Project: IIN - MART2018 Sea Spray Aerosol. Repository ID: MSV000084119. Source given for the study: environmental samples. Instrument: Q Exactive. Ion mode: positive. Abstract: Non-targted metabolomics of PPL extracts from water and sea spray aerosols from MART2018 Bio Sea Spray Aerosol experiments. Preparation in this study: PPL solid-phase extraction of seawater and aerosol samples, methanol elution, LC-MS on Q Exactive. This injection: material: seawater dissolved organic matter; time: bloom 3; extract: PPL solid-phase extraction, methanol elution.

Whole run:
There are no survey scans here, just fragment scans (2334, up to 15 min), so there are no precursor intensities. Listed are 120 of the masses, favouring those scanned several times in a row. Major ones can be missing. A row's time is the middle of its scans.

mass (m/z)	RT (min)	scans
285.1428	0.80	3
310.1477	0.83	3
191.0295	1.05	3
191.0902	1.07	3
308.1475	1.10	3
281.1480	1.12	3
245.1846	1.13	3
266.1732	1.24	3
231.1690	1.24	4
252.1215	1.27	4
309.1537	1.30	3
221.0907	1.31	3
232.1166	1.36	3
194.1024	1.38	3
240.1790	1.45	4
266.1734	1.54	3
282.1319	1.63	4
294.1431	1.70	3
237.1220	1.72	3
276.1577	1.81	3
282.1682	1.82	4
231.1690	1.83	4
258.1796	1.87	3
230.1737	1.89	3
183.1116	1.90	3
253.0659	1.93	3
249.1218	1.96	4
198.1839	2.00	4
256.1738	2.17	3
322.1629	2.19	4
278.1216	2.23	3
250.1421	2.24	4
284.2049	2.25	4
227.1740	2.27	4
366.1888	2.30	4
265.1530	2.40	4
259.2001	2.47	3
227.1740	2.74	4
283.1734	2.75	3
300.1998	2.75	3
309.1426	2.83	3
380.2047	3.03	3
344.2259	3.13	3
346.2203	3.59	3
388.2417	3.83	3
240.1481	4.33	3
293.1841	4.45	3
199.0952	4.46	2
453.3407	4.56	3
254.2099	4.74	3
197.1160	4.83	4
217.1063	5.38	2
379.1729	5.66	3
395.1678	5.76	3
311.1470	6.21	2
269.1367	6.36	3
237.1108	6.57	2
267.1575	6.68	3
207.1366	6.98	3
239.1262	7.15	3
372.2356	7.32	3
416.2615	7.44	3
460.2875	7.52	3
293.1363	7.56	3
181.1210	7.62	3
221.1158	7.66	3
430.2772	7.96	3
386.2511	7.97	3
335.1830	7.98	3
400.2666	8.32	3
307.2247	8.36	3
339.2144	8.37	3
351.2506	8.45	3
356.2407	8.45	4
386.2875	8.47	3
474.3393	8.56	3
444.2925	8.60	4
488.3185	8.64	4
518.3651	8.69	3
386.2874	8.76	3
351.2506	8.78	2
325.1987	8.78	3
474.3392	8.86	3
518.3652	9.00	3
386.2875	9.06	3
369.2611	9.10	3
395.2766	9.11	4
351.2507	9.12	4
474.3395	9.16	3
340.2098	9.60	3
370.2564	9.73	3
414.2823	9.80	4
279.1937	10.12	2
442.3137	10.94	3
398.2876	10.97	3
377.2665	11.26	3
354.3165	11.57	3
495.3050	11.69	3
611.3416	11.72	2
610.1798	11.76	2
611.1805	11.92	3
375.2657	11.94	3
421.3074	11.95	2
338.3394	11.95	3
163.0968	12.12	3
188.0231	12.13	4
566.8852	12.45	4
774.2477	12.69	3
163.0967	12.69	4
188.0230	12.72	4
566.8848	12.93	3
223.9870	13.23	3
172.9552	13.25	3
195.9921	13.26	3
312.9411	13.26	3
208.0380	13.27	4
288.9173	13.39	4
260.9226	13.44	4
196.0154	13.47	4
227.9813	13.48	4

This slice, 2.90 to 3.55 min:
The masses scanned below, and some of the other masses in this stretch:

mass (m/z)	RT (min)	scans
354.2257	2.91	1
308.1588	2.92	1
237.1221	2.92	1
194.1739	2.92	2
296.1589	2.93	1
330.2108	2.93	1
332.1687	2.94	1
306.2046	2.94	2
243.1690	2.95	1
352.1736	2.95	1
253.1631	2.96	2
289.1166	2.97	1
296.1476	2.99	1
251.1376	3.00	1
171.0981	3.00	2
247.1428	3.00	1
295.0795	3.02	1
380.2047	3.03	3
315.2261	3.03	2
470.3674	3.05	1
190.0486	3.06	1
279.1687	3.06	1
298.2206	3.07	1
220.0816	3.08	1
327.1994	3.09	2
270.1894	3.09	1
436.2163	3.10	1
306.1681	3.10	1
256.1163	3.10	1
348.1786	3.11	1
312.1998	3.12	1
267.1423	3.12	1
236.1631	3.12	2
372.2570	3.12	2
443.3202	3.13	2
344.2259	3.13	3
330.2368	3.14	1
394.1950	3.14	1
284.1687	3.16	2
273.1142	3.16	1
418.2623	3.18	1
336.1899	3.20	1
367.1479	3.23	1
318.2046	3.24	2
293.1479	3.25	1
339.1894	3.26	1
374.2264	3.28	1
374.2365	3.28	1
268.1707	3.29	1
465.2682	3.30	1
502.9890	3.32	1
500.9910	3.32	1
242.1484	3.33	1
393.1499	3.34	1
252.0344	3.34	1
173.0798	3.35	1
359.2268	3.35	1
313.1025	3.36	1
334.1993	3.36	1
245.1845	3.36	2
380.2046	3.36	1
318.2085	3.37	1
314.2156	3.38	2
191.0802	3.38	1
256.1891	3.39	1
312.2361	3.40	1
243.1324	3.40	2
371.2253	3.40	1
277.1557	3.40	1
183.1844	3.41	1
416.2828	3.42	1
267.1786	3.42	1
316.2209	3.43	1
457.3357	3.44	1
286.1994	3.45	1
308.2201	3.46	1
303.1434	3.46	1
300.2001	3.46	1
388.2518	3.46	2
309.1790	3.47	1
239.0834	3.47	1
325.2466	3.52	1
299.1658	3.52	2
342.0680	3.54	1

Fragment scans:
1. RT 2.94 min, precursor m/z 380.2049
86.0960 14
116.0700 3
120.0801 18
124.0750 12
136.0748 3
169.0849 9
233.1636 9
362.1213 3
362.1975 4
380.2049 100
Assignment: Likely formula C20H29NO6 ([M+H]+, ion C20H30NO6+). Confidence 0.79.

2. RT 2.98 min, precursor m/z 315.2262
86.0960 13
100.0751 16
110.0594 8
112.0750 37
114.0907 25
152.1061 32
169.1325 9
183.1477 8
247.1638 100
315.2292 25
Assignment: Mass differences fit C5H8 to 247.1638. Ion formula probably C16H31N2O4+. This spectrum alone may not be enough to confirm it. Confidence 0.53.

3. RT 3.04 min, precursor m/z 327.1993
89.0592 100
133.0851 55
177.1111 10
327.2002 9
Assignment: Fragments: 133.0851 C6H13O3+, 89.0592 C4H9O2+. [M+H]+ of C14H30O8: heptaethylene glycol, OCCOCCOCCOCCOCCOCCOCCO. Confidence 0.98. Likely class: Organooxygen compounds.
Chance of each structure for C14H30O8 [M+H]+: 98% heptaethylene glycol, OCCOCCOCCOCCOCCOCCOCCO; 2% something else

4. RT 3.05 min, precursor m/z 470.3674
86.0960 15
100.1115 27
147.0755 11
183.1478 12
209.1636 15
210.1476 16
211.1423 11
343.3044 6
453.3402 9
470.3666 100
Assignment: Ion formula probably C24H48N5O4+. Confidence 0.83.

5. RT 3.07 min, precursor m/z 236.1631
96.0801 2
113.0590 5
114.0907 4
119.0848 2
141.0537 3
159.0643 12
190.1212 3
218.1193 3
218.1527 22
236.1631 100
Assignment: Ion formula C14H22NO2+; adduct and structure open. Confidence 0.99.

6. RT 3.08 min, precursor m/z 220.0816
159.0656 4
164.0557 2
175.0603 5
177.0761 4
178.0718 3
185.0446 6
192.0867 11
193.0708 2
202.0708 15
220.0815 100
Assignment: [M+H]+ of C9H9N5O2; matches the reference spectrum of CCC(=O)c1cnc2[nH]c(N)nc(=O)c2n1.

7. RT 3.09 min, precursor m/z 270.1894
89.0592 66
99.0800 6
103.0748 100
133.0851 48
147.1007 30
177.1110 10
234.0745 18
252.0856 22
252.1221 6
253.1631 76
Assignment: [M+NH4]+ of C11H24O6: 2,5,8,11,14-Pentaoxahexadecan-16-ol, COCCOCCOCCOCCOCCO. Confidence 0.92. Likely class: Organooxygen compounds.
Chance of each structure for C11H24O6 [M+NH4]+: 92% 2,5,8,11,14-Pentaoxahexadecan-16-ol, COCCOCCOCCOCCOCCO; 8% something else

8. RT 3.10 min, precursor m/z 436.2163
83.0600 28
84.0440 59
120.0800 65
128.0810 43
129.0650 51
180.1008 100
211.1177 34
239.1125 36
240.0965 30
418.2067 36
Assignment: Peaks explained: 180.1008 C10H14NO2+, 129.0650 C5H9N2O2+, 120.0800 C8H10N+, 84.0440 C4H6NO+. Likely formula C20H29N5O6 ([M+H]+, ion C20H30N5O6+). Confidence 1.00. Likely class: Polypeptides.
Chance of each structure for C20H29N5O6 [M+H]+: 10% COC(=O)C(Cc1ccccc1)NC(=O)C(CCC(N)=O)NC(=O)C(N)CCC(N)=O (in silico); 90% something else

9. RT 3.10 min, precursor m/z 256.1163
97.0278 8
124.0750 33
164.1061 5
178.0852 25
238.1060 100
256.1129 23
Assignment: Likely formula C12H17NO5 ([M+H]+, ion C12H18NO5+). Confidence 0.74.
Chance of each structure for C12H17NO5 [M+H]+: 23% Rubrobramide, CC(C)CC12NC(=O)C3(O)C(=O)CC(C)(OC13)O2; 4% CCC(C)C12NC(=O)C3(O)C(=O)CC(C)(OC31)O2; 4% COC(=O)CCC1C(=O)NC2(C)OC(=O)CC12C; 69% something else

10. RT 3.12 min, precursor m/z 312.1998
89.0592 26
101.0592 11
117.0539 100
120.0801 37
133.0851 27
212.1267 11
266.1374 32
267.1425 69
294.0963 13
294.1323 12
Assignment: Assigned product ions: 267.1425 C11H23O7+, 117.0539 C5H9O3+. Ion formula C13H30NO7+; adduct and structure open. Confidence 0.98.

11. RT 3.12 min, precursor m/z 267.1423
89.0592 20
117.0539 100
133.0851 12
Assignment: Ion formula C11H23O7+; adduct and structure open. Confidence 1.00. Likely class: Carboxylic acids and derivatives.

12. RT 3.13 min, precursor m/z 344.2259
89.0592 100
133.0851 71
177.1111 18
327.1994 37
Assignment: Elutes with scan 3, and the two masses fit one molecule, C14H30O8, as [M+H]+ there and [M+NH4]+ here. Assigned ions: 327.1994 C14H31O8+, 177.1111 C8H17O4+, 133.0851 C6H13O3+, 89.0592 C4H9O2+. [M+NH4]+ of C14H30O8: heptaethylene glycol, OCCOCCOCCOCCOCCOCCOCCO. Confidence 0.96. Likely class: Organooxygen compounds.
Chance of each structure for C14H30O8 [M+NH4]+: 96% heptaethylene glycol, OCCOCCOCCOCCOCCOCCOCCO; 4% something else

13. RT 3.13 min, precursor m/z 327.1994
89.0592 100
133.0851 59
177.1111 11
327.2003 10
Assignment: Assigned product ions: 133.0851 C6H13O3+, 89.0592 C4H9O2+. [M+H]+ of C14H30O8; a weak lead is heptaethylene glycol, OCCOCCOCCOCCOCCOCCOCCO or something close to it. Confidence 0.69.
Chance of each structure for C14H30O8 [M+H]+: 14% heptaethylene glycol, OCCOCCOCCOCCOCCOCCOCCO; 86% something else

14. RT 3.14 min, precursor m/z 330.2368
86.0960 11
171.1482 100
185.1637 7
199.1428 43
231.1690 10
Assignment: Likely formula C16H31N3O4 ([M+H]+, ion C16H32N3O4+). Confidence 1.00.
Chance of each structure for C16H31N3O4 [M+H]+: 25% Val-Val-Ile, CCC(C)C(NC(=O)C(NC(=O)C(N)C(C)C)C(C)C)C(=O)O; 16% Val-Val-Leu, CC(C)CC(NC(=O)C(NC(=O)C(N)C(C)C)C(C)C)C(=O)O; 59% something else

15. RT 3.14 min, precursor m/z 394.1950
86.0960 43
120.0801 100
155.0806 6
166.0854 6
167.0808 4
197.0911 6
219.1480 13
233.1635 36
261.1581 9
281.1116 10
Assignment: Likely formula C19H27N3O6 ([M+H]+, ion C19H28N3O6+). Confidence 0.95. Likely class: Carboxylic acids and derivatives.
Chance of each structure for C19H27N3O6 [M+H]+: 51% Ile-Phe-Asp, CCC(C)C(N)C(=O)NC(Cc1ccccc1)C(=O)NC(CC(=O)O)C(=O)O; 9% Leu-Phe-Asp, CC(C)CC(N)C(=O)NC(Cc1ccccc1)C(=O)NC(CC(=O)O)C(=O)O; 40% something else

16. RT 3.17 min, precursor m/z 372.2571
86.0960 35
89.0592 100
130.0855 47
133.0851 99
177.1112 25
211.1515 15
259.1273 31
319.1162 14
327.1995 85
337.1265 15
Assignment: Ion formula C16H38NO8+; adduct and structure open. Confidence 0.96. Likely class: Organooxygen compounds.

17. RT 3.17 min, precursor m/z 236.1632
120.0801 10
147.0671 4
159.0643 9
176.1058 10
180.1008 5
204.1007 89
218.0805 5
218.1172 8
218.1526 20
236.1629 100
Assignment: Mass differences fit H2O to 218.1526. Assigned product ions: 218.1526 C14H20NO+, 176.1058 C11H14NO+, 120.0801 C8H10N+. Ion formula probably C14H22NO2+.

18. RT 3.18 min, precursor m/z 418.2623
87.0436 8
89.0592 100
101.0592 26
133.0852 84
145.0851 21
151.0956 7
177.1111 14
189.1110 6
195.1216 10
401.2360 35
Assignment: Likely formula C17H36O10 ([M+NH4]+, ion C17H40NO10+). Confidence 1.00. Likely class: Glycerolipids.
Chance of each structure for C17H36O10 [M+NH4]+: 8% OCCOCCOCCOCCOCCOCC(O)COCCOCCO (in silico); 7% OCCOCCOCCOCCOCC(O)COCCOCCOCCO (in silico); 85% something else

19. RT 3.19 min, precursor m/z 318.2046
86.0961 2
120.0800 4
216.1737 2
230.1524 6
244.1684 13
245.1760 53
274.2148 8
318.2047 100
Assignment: Assigned product ions: 274.2148 C18H28NO+, 244.1684 C16H22NO+, 230.1524 C15H20NO+, 120.0800 C8H10N+. Ion formula C19H28NO3+; adduct and structure open. Confidence 1.00.

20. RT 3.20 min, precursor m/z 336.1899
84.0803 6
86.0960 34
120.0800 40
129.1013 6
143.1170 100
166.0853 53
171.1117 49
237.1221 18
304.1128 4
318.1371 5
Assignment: Likely formula C17H25N3O4 ([M+H]+, ion C17H26N3O4+). Confidence 0.98.
Chance of each structure for C17H25N3O4 [M+H]+: 20% Gly-Leu-Phe, CC(C)CC(NC(=O)CN)C(=O)NC(Cc1ccccc1)C(=O)O; 5% Leu-Gly-Phe, CC(C)CC(N)C(=O)NCC(=O)NC(Cc1ccccc1)C(=O)O; 4% Val-Ala-Phe, CC(NC(=O)C(N)C(C)C)C(=O)NC(Cc1ccccc1)C(=O)O; 71% something else

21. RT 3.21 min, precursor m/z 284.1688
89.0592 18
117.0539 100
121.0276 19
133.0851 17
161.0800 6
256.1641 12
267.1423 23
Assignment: Mass differences fit NH3 to 267.1423. Tentatively COC(=O)COCCOCCOCCOCCO (C11H22O7, [M+NH4]+). Confidence 0.66.
Chance of each structure for C11H22O7 [M+NH4]+: 66% COC(=O)COCCOCCOCCOCCO; 34% something else

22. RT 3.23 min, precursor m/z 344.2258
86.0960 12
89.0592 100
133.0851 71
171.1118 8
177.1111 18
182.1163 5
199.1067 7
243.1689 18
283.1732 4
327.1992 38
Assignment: Comes out with scan 3, and the two masses fit one molecule, C14H30O8, as [M+H]+ there and [M+NH4]+ here. Fragment formulas: 327.1992 C14H31O8+, 177.1111 C8H17O4+, 133.0851 C6H13O3+, 89.0592 C4H9O2+. [M+NH4]+ of C14H30O8: heptaethylene glycol, OCCOCCOCCOCCOCCOCCOCCO. Confidence 0.92. Likely class: Organooxygen compounds.
Chance of each structure for C14H30O8 [M+NH4]+: 92% heptaethylene glycol, OCCOCCOCCOCCOCCOCCOCCO; 8% something else

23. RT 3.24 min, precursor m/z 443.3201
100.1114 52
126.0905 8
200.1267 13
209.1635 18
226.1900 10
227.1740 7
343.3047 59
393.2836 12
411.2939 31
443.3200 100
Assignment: Fragment formulas: 411.2939 C21H39N4O4+, 393.2836 C21H37N4O3+, 343.3047 C18H39N4O2+, 209.1635 C12H21N2O+, 200.1267 C10H18NO3+, 100.1114 C6H14N+. Likely formula C22H42N4O5 ([M+H]+, ion C22H43N4O5+). Confidence 0.97. Likely class: Carboxylic acids and derivatives.
Chance of each structure for C22H42N4O5 [M+H]+: 16% COC(=O)CC(=O)NCCCCCCNC(=O)CCCCC(=O)NCCCCCCN (in silico); 84% something else

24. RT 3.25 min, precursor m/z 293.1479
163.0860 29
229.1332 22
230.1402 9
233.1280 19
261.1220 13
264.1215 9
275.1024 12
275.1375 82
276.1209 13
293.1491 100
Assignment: Assigned ions: 276.1209 C15H18NO4+, 275.1375 C15H19N2O3+, 261.1220 C14H17N2O3+, 163.0860 C9H11N2O+. Ion formula C15H21N2O4+; adduct and structure open. Confidence 1.00.

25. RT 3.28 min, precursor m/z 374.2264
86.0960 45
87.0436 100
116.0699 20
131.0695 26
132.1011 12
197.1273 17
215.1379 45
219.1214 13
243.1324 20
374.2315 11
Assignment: Likely formula C17H31N3O6 ([M+H]+, ion C17H32N3O6+). Confidence 0.99.

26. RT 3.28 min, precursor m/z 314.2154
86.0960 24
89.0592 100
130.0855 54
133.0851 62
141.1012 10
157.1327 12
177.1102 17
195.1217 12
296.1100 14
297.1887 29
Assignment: Ion formula C13H32NO7+; adduct and structure open. Confidence 1.00.

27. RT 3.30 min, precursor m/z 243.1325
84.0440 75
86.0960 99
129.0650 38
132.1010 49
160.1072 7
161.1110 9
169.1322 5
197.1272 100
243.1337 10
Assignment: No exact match. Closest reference: Pyroglutamylvaline, CC(C)C(NC(=O)C1CCC(=O)N1)C(=O)O ([M+H]+ 229.1183), shifted by +14.0157 (+CH2). So [M+H]+ of C11H18N2O4. The link is tentative.

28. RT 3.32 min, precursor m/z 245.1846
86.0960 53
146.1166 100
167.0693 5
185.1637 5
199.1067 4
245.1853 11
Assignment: Likely formula C12H24N2O3 ([M+H]+, ion C12H25N2O3+). Confidence 0.99. Likely class: Carboxylic acids and derivatives.
Chance of each structure for C12H24N2O3 [M+H]+: 12% COC(=O)C(CC(C)C)NC(=O)C(N)C(C)C; 88% something else

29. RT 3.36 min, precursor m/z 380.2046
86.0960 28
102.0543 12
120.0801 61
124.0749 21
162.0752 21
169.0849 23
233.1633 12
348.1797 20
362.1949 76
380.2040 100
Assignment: Assigned ions: 362.1949 C20H28NO5+, 169.0849 C9H13O3+, 120.0801 C8H10N+, 86.0960 C5H12N+. Likely formula C20H29NO6 ([M+H]+, ion C20H30NO6+). Confidence 0.79.

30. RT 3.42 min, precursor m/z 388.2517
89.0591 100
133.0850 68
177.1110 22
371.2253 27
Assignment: [M+NH4]+ of C16H34O9: Octaethylene glycol, OCCOCCOCCOCCOCCOCCOCCOCCO. Confidence 0.91. Likely class: Organooxygen compounds.
Chance of each structure for C16H34O9 [M+NH4]+: 91% Octaethylene glycol, OCCOCCOCCOCCOCCOCCOCCOCCO; 9% something else

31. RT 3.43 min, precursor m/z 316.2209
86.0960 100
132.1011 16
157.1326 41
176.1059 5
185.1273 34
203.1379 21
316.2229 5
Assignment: Peaks explained: 203.1379 C9H19N2O3+, 185.1273 C9H17N2O2+, 157.1326 C8H17N2O+, 132.1011 C6H14NO2+, 86.0960 C5H12N+. Likely formula C15H29N3O4 ([M+H]+, ion C15H30N3O4+). Confidence 1.00.
Chance of each structure for C15H29N3O4 [M+H]+: 13% Leu-Ala-Leu, CC(C)CC(N)C(=O)NC(C)C(=O)NC(CC(C)C)C(=O)O; 87% something else

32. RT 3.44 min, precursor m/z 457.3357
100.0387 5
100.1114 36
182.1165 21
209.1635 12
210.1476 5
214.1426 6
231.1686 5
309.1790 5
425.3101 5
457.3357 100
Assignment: Likely formula C23H44N4O5 ([M+H]+, ion C23H45N4O5+). Confidence 0.98. Likely class: Carboxylic acids and derivatives.
Chance of each structure for C23H44N4O5 [M+H]+: 16% COC(=O)CCC(=O)NCCCCCCNC(=O)CCCCC(=O)NCCCCCCN (in silico); 84% something else

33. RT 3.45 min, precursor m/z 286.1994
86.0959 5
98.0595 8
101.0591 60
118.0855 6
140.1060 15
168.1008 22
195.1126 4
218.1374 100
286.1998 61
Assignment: Ion formula C15H28NO4+; adduct and structure open. Confidence 0.96.

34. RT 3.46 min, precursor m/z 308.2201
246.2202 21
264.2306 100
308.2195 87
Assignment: Ion formula probably C18H30NO3+. Another ion of the same compound would help confirm this. Confidence 0.54.

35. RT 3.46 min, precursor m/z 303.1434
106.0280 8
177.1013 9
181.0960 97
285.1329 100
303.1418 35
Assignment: Ion C15H19N4O3+; neutral C15H18N4O3, RDBE 9; structure open.

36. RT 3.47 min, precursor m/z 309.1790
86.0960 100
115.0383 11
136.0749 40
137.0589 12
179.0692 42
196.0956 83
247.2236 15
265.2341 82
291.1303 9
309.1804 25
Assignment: Fragment formulas: 196.0956 C10H14NO3+, 179.0692 C10H11O3+, 136.0749 C8H10NO+, 86.0960 C5H12N+. Likely formula C16H24N2O4 ([M+H]+, ion C16H25N2O4+). Confidence 0.94. Likely class: Carboxylic acids and derivatives.

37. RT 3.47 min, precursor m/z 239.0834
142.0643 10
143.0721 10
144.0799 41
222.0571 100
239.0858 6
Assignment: Ion formula probably C11H15N2O2S+. Confidence 0.77.

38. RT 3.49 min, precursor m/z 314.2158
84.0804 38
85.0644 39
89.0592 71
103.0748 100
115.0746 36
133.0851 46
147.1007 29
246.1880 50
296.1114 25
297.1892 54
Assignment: Mass differences fit NH3 to 297.1892. Low-mass fragments fit 115.0746 C6H11O2+, 103.0748 C5H11O2+, 89.0592 C4H9O2+, 85.0644 C5H9O+, 84.0804 C5H10N+.

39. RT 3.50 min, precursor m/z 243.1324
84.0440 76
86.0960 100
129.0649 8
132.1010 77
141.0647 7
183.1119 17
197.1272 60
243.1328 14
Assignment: Peaks explained: 132.1010 C6H14NO2+, 86.0960 C5H12N+, 84.0440 C4H6NO+. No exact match. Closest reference: Pyroglutamylvaline, CC(C)C(NC(=O)C1CCC(=O)N1)C(=O)O ([M+H]+ 229.1183), shifted by +14.0157 (+CH2). Formula C11H18N2O4, [M+H]+. The formula is firmer than the structure.

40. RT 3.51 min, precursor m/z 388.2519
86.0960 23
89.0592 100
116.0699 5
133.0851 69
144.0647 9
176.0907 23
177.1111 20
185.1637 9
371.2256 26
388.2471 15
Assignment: Fragment formulas: 371.2256 C16H35O9+, 133.0851 C6H13O3+, 89.0592 C4H9O2+. Ion formula C16H38NO9+; adduct and structure open. Confidence 0.99. Likely class: Organooxygen compounds.

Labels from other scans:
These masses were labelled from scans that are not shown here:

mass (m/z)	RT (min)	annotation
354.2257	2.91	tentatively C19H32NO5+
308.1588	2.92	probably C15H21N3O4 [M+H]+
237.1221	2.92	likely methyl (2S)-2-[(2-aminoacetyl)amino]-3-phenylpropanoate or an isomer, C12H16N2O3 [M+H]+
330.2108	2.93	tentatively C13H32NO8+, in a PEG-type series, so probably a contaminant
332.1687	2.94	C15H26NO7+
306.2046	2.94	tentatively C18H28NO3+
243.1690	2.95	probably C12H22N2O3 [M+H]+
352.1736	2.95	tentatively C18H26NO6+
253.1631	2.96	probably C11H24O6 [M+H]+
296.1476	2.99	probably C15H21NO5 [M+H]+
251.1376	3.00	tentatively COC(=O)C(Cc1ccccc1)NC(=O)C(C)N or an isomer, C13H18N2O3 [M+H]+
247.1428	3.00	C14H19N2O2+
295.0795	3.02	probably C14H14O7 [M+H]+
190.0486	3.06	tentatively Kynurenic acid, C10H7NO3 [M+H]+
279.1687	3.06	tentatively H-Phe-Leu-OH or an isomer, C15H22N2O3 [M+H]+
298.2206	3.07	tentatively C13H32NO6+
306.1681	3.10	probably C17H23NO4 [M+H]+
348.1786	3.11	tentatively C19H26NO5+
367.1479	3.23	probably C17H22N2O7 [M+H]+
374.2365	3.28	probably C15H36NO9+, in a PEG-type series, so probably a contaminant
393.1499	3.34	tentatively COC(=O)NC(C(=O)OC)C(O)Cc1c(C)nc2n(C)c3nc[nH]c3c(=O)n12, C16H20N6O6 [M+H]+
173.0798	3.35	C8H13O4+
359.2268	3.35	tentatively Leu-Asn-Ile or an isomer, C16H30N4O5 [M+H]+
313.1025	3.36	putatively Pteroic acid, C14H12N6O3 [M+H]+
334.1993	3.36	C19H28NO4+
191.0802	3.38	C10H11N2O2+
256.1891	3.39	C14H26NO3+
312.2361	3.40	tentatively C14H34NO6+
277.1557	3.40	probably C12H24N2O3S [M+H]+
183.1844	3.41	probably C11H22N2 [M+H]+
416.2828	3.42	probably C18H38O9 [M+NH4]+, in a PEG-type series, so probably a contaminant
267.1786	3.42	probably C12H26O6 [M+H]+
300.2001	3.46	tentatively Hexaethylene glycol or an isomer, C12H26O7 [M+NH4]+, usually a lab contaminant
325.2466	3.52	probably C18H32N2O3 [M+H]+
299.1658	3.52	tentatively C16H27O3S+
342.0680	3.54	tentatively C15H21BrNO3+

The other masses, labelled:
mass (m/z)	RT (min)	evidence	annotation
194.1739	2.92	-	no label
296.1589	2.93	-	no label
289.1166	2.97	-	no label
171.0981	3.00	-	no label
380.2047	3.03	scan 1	probably C20H29NO6 [M+H]+
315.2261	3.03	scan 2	tentatively C16H31N2O4+
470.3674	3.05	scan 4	tentatively C24H48N5O4+
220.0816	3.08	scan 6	putatively CCC(=O)c1cnc2[nH]c(N)nc(=O)c2n1, C9H9N5O2 [M+H]+
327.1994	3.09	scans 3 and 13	heptaethylene glycol, C14H30O8 [M+H]+, usually a lab contaminant
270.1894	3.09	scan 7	2,5,8,11,14-Pentaoxahexadecan-16-ol, C11H24O6 [M+NH4]+, usually a lab contaminant
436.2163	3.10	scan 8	probably C20H29N5O6 [M+H]+
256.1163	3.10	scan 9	probably C12H17NO5 [M+H]+
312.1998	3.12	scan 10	C13H30NO7+
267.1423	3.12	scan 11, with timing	probably [M+H]+ of the molecule that gives 284.1687 (tentatively COC(=O)COCCOCCOCCOCCO), usually a lab contaminant
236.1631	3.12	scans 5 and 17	C14H22NO2+
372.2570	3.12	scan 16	C16H38NO8+, in a PEG-type series, so probably a contaminant
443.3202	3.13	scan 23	probably C22H42N4O5 [M+H]+
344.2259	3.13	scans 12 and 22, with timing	probably [M+NH4]+ of the molecule that gives 327.1994 (heptaethylene glycol), usually a lab contaminant
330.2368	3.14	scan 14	probably C16H31N3O4 [M+H]+
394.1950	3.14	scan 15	probably C19H27N3O6 [M+H]+
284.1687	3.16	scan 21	tentatively COC(=O)COCCOCCOCCOCCO, C11H22O7 [M+NH4]+, usually a lab contaminant
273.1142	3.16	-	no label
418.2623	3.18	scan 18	probably C17H36O10 [M+NH4]+, in a PEG-type series, so probably a contaminant
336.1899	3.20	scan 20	probably C17H25N3O4 [M+H]+
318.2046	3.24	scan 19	C19H28NO3+
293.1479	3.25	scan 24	C15H21N2O4+
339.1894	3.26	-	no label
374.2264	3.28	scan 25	probably C17H31N3O6 [M+H]+
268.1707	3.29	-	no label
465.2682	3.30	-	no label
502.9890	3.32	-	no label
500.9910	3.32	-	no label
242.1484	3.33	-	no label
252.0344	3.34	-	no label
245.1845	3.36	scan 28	probably C12H24N2O3 [M+H]+
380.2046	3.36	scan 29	probably C20H29NO6 [M+H]+
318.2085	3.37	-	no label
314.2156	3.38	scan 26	C13H32NO7+
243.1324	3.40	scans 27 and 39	probably C11H18N2O4 [M+H]+
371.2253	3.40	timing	probably [M+H]+ of the molecule that gives 388.2518 (Octaethylene glycol), usually a lab contaminant
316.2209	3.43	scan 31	probably C15H29N3O4 [M+H]+
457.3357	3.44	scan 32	probably C23H44N4O5 [M+H]+
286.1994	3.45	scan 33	C15H28NO4+
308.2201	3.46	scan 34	tentatively C18H30NO3+
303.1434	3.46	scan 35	C15H19N4O3+
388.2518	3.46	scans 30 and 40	Octaethylene glycol, C16H34O9 [M+NH4]+, usually a lab contaminant
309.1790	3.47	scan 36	probably C16H24N2O4 [M+H]+
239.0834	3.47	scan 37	tentatively C11H15N2O2S+

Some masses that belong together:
- At 3.09 min, 2 masses probably come from one molecule, heptaethylene glycol (C14H30O8), usually a lab contaminant: 327.1994 [M+H]+ and 344.2259 [M+NH4]+.
- At 3.16 min, 2 masses probably come from one molecule, tentatively COC(=O)COCCOCCOCCOCCO (C11H22O7), usually a lab contaminant: 284.1687 [M+NH4]+ and 267.1423 [M+H]+.
- At 3.46 min, 2 masses probably come from one molecule, Octaethylene glycol (C16H34O9), usually a lab contaminant: 388.2518 [M+NH4]+ and 371.2253 [M+H]+.